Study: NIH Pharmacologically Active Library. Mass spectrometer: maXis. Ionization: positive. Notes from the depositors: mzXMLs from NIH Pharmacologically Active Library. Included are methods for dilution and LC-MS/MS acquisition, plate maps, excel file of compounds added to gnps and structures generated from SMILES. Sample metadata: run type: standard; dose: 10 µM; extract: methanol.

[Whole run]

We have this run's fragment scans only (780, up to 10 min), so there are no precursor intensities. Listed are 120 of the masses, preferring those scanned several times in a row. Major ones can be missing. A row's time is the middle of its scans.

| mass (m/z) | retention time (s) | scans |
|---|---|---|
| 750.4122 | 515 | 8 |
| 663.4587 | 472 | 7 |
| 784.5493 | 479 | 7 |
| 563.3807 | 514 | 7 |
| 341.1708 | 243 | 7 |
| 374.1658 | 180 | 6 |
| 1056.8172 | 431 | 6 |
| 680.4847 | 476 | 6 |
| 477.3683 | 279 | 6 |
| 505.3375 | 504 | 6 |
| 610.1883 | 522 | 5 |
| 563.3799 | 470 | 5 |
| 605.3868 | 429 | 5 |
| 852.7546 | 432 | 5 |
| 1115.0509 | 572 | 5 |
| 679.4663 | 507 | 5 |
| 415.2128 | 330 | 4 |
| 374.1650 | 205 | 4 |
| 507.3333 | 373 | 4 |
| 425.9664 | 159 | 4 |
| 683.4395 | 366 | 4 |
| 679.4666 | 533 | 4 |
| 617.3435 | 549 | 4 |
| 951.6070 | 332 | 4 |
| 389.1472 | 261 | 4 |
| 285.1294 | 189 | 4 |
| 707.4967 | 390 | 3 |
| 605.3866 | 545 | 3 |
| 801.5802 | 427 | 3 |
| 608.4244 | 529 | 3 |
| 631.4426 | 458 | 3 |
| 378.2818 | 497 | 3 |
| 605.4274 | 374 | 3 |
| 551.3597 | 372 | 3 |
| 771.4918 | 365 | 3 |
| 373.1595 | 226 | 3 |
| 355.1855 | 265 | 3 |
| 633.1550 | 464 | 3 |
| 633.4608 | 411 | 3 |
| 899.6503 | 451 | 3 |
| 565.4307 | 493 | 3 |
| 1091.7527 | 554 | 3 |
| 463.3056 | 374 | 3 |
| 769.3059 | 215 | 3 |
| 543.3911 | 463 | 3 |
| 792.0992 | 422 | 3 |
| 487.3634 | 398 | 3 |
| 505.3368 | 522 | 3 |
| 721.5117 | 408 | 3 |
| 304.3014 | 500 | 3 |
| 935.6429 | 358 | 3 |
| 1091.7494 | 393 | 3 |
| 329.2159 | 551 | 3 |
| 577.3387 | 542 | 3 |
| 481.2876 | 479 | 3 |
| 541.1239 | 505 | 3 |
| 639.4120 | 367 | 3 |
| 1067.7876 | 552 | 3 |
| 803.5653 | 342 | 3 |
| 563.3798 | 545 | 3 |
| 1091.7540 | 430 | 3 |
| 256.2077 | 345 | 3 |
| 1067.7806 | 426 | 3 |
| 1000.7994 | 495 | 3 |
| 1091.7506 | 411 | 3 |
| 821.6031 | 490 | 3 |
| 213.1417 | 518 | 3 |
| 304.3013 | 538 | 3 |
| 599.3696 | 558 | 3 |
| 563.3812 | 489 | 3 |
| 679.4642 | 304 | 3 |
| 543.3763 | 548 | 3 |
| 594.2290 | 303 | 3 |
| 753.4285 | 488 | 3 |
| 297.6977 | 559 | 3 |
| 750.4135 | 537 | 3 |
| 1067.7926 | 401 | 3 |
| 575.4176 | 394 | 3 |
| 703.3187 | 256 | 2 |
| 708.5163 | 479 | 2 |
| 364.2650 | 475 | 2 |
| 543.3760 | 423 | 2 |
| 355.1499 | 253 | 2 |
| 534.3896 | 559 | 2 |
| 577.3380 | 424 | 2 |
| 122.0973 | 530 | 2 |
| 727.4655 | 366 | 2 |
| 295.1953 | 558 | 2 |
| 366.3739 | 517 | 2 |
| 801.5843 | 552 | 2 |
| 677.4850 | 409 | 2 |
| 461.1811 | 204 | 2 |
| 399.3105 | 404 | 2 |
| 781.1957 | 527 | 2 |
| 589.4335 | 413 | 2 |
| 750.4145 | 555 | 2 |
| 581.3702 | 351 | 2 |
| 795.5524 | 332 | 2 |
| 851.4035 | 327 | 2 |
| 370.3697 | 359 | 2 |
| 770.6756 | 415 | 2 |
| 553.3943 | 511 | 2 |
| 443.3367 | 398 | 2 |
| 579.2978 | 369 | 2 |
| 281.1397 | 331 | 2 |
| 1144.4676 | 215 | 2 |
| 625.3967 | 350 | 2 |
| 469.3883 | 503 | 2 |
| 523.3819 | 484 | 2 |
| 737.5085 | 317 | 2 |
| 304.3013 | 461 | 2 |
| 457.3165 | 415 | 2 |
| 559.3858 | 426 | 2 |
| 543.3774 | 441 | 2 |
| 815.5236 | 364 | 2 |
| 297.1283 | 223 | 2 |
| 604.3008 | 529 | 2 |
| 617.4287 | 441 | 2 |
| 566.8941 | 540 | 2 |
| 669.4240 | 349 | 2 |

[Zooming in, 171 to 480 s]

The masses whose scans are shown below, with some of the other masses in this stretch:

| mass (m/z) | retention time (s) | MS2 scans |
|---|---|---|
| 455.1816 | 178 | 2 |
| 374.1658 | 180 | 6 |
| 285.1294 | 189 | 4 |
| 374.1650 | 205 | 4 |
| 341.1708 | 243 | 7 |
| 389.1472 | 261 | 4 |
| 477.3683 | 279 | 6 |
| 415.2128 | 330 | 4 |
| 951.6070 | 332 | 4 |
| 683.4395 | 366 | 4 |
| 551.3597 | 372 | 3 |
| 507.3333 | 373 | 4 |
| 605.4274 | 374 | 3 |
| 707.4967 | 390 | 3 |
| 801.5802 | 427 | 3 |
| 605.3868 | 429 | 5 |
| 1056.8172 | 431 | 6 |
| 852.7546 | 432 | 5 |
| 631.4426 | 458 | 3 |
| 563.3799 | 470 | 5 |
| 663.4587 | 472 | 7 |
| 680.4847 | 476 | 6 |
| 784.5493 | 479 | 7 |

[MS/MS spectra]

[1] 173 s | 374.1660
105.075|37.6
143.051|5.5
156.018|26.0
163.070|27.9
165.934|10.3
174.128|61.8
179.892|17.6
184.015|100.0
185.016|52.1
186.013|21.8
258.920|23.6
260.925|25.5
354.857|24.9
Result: Clebopride, COc1cc(N)c(Cl)cc1C(=O)NC1CCN(Cc2ccccc2)CC1 or a close isomer (C20H24ClN3O2, [M+H]+). Likely class: Benzene and substituted derivatives.
Possible structures for C20H24ClN3O2 [M+H]+ (probability): Clebopride, COc1cc(N)c(Cl)cc1C(=O)NC1CCN(Cc2ccccc2)CC1 47%; something else 53%

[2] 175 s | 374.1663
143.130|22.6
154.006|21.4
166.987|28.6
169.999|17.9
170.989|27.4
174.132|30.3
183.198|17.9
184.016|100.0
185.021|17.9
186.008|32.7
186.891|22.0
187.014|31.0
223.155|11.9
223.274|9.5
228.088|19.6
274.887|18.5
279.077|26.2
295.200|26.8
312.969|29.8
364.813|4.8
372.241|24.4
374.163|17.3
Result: Clebopride, COc1cc(N)c(Cl)cc1C(=O)NC1CCN(Cc2ccccc2)CC1 or a close isomer (C20H24ClN3O2, [M+H]+). Likely class: Piperidines.
Possible structures for C20H24ClN3O2 [M+H]+ (probability): Clebopride, COc1cc(N)c(Cl)cc1C(=O)NC1CCN(Cc2ccccc2)CC1 39%; something else 61%

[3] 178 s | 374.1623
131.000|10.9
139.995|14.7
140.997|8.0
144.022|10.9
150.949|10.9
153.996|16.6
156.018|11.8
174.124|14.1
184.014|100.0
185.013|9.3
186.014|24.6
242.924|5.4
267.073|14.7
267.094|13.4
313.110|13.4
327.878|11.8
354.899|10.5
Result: Clebopride, COc1cc(N)c(Cl)cc1C(=O)NC1CCN(Cc2ccccc2)CC1 or a close isomer (C20H24ClN3O2, [M+H]+).
Possible structures for C20H24ClN3O2 [M+H]+ (probability): Clebopride, COc1cc(N)c(Cl)cc1C(=O)NC1CCN(Cc2ccccc2)CC1 47%; something else 53%

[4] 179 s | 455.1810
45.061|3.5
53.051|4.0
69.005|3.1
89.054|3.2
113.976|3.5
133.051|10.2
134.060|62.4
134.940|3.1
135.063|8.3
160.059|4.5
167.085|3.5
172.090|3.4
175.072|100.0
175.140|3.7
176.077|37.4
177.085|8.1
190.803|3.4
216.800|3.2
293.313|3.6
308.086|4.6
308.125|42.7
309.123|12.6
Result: Best structure, with high confidence: Methotrexate, CN(Cc1cnc2nc(=N)[nH]c(N)c2n1)c1ccc(C(=O)NC(CCC(=O)O)C(=O)O)cc1 (C20H22N8O5, [M+H]+).
Possible structures for C20H22N8O5 [M+H]+ (probability): Methotrexate, CN(Cc1cnc2nc(=N)[nH]c(N)c2n1)c1ccc(C(=O)NC(CCC(=O)O)C(=O)O)cc1 90%; something else 10%

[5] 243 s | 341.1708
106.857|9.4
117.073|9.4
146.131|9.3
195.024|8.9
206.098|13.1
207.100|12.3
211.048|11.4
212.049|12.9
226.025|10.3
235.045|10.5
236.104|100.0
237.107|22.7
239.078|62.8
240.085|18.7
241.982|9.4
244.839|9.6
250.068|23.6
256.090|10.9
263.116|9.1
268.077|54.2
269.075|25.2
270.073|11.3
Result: Propionylpromazine, CCC(=O)c1ccc2c(c1)N(CCCN(C)C)c1ccccc1S2 or a close isomer (C20H24N2OS, [M+H]+). Likely class: Benzothiazines.
Possible structures for C20H24N2OS [M+H]+ (probability): Propionylpromazine, CCC(=O)c1ccc2c(c1)N(CCCN(C)C)c1ccccc1S2 12%; something else 88%

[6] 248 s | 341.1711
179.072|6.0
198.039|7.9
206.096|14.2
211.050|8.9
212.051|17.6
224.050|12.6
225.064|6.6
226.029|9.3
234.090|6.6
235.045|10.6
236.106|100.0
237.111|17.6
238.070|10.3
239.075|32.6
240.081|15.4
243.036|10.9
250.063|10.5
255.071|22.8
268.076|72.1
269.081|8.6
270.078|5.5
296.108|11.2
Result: Propionylpromazine, CCC(=O)c1ccc2c(c1)N(CCCN(C)C)c1ccccc1S2 or a close isomer (C20H24N2OS, [M+H]+).
Possible structures for C20H24N2OS [M+H]+ (probability): Propionylpromazine, CCC(=O)c1ccc2c(c1)N(CCCN(C)C)c1ccccc1S2 13%; something else 87%

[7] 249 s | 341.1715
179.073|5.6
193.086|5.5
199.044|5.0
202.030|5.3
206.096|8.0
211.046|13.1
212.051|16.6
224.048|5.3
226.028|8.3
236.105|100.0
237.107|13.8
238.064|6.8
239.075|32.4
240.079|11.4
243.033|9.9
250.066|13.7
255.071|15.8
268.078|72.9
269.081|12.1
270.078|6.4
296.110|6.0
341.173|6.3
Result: Propionylpromazine, CCC(=O)c1ccc2c(c1)N(CCCN(C)C)c1ccccc1S2 or a close isomer (C20H24N2OS, [M+H]+). Likely class: Benzothiazines.
Possible structures for C20H24N2OS [M+H]+ (probability): Propionylpromazine, CCC(=O)c1ccc2c(c1)N(CCCN(C)C)c1ccccc1S2 13%; something else 87%

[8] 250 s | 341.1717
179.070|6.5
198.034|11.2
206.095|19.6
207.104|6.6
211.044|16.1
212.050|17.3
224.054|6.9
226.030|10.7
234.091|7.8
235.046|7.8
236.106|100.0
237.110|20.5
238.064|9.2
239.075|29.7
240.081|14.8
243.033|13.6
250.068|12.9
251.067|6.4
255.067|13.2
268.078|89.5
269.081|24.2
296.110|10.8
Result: Propionylpromazine, CCC(=O)c1ccc2c(c1)N(CCCN(C)C)c1ccccc1S2 or a close isomer (C20H24N2OS, [M+H]+).
Possible structures for C20H24N2OS [M+H]+ (probability): Propionylpromazine, CCC(=O)c1ccc2c(c1)N(CCCN(C)C)c1ccccc1S2 13%; something else 87%

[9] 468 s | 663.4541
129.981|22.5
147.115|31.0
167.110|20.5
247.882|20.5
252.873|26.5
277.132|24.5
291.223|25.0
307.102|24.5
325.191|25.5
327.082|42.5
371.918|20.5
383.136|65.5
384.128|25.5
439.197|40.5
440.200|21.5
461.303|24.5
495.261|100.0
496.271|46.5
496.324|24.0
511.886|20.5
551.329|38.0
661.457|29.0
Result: Composition C42H64O4P+; not identified further.
Possible structures for C42H63O4P [M+H]+ (probability): Tris(2,4-di-tert-butylphenyl)phosphate, CC(C)(C)c1ccc(OP(=O)(Oc2ccc(C(C)(C)C)cc2C(C)(C)C)Oc2ccc(C(C)(C)C)cc2C(C)(C)C)c(C(C)(C)C)c1 19%; tris(2,6-ditert-butylphenyl) phosphate, CC(C)(C)c1cccc(C(C)(C)C)c1OP(=O)(Oc1c(C(C)(C)C)cccc1C(C)(C)C)Oc1c(C(C)(C)C)cccc1C(C)(C)C 3%; something else 78%

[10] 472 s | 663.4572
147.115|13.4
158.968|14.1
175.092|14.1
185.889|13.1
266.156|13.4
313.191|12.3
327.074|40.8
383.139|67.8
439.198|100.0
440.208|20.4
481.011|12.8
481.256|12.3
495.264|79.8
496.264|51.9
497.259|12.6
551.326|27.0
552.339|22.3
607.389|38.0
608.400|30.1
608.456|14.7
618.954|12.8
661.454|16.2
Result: Composition C42H64O4P+; not identified further.
Possible structures for C42H63O4P [M+H]+ (probability): Tris(2,4-di-tert-butylphenyl)phosphate, CC(C)(C)c1ccc(OP(=O)(Oc2ccc(C(C)(C)C)cc2C(C)(C)C)Oc2ccc(C(C)(C)C)cc2C(C)(C)C)c(C(C)(C)C)c1 22%; tris(2,6-ditert-butylphenyl) phosphate, CC(C)(C)c1cccc(C(C)(C)C)c1OP(=O)(Oc1c(C(C)(C)C)cccc1C(C)(C)C)Oc1c(C(C)(C)C)cccc1C(C)(C)C 5%; something else 73%

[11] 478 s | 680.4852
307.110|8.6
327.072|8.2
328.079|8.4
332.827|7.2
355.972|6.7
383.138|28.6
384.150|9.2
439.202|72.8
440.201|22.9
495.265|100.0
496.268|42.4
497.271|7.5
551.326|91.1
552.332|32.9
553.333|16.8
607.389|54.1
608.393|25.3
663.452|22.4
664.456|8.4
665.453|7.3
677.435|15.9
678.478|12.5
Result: Composition C42H67NO4P+; not identified further.

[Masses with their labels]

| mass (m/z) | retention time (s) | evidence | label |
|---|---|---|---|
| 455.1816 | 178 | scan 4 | Methotrexate, C20H22N8O5 [M+H]+ |
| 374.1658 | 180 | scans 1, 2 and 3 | Clebopride or an isomer, C20H24ClN3O2 [M+H]+ |
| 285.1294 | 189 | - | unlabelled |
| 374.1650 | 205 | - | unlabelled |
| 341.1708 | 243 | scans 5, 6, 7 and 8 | Propionylpromazine or an isomer, C20H24N2OS [M+H]+ |
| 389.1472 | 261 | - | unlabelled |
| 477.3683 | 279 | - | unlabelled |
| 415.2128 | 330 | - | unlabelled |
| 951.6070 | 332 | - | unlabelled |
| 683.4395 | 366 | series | likely a PEG-type polymer or detergent, in a series 44.026 Da apart in neutral mass |
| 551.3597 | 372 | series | likely a PEG-type polymer or detergent, in a series 44.026 Da apart in neutral mass |
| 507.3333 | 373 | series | likely a PEG-type polymer or detergent, in a series 44.026 Da apart in neutral mass |
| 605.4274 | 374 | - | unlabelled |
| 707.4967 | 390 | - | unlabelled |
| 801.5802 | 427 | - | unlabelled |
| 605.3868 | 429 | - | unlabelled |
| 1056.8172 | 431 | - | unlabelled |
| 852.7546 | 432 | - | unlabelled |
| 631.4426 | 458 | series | likely a PEG-type polymer or detergent, in a series 44.026 Da apart in neutral mass |
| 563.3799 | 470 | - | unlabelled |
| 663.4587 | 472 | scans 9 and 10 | C42H64O4P+ |
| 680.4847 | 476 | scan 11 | C42H67NO4P+ |
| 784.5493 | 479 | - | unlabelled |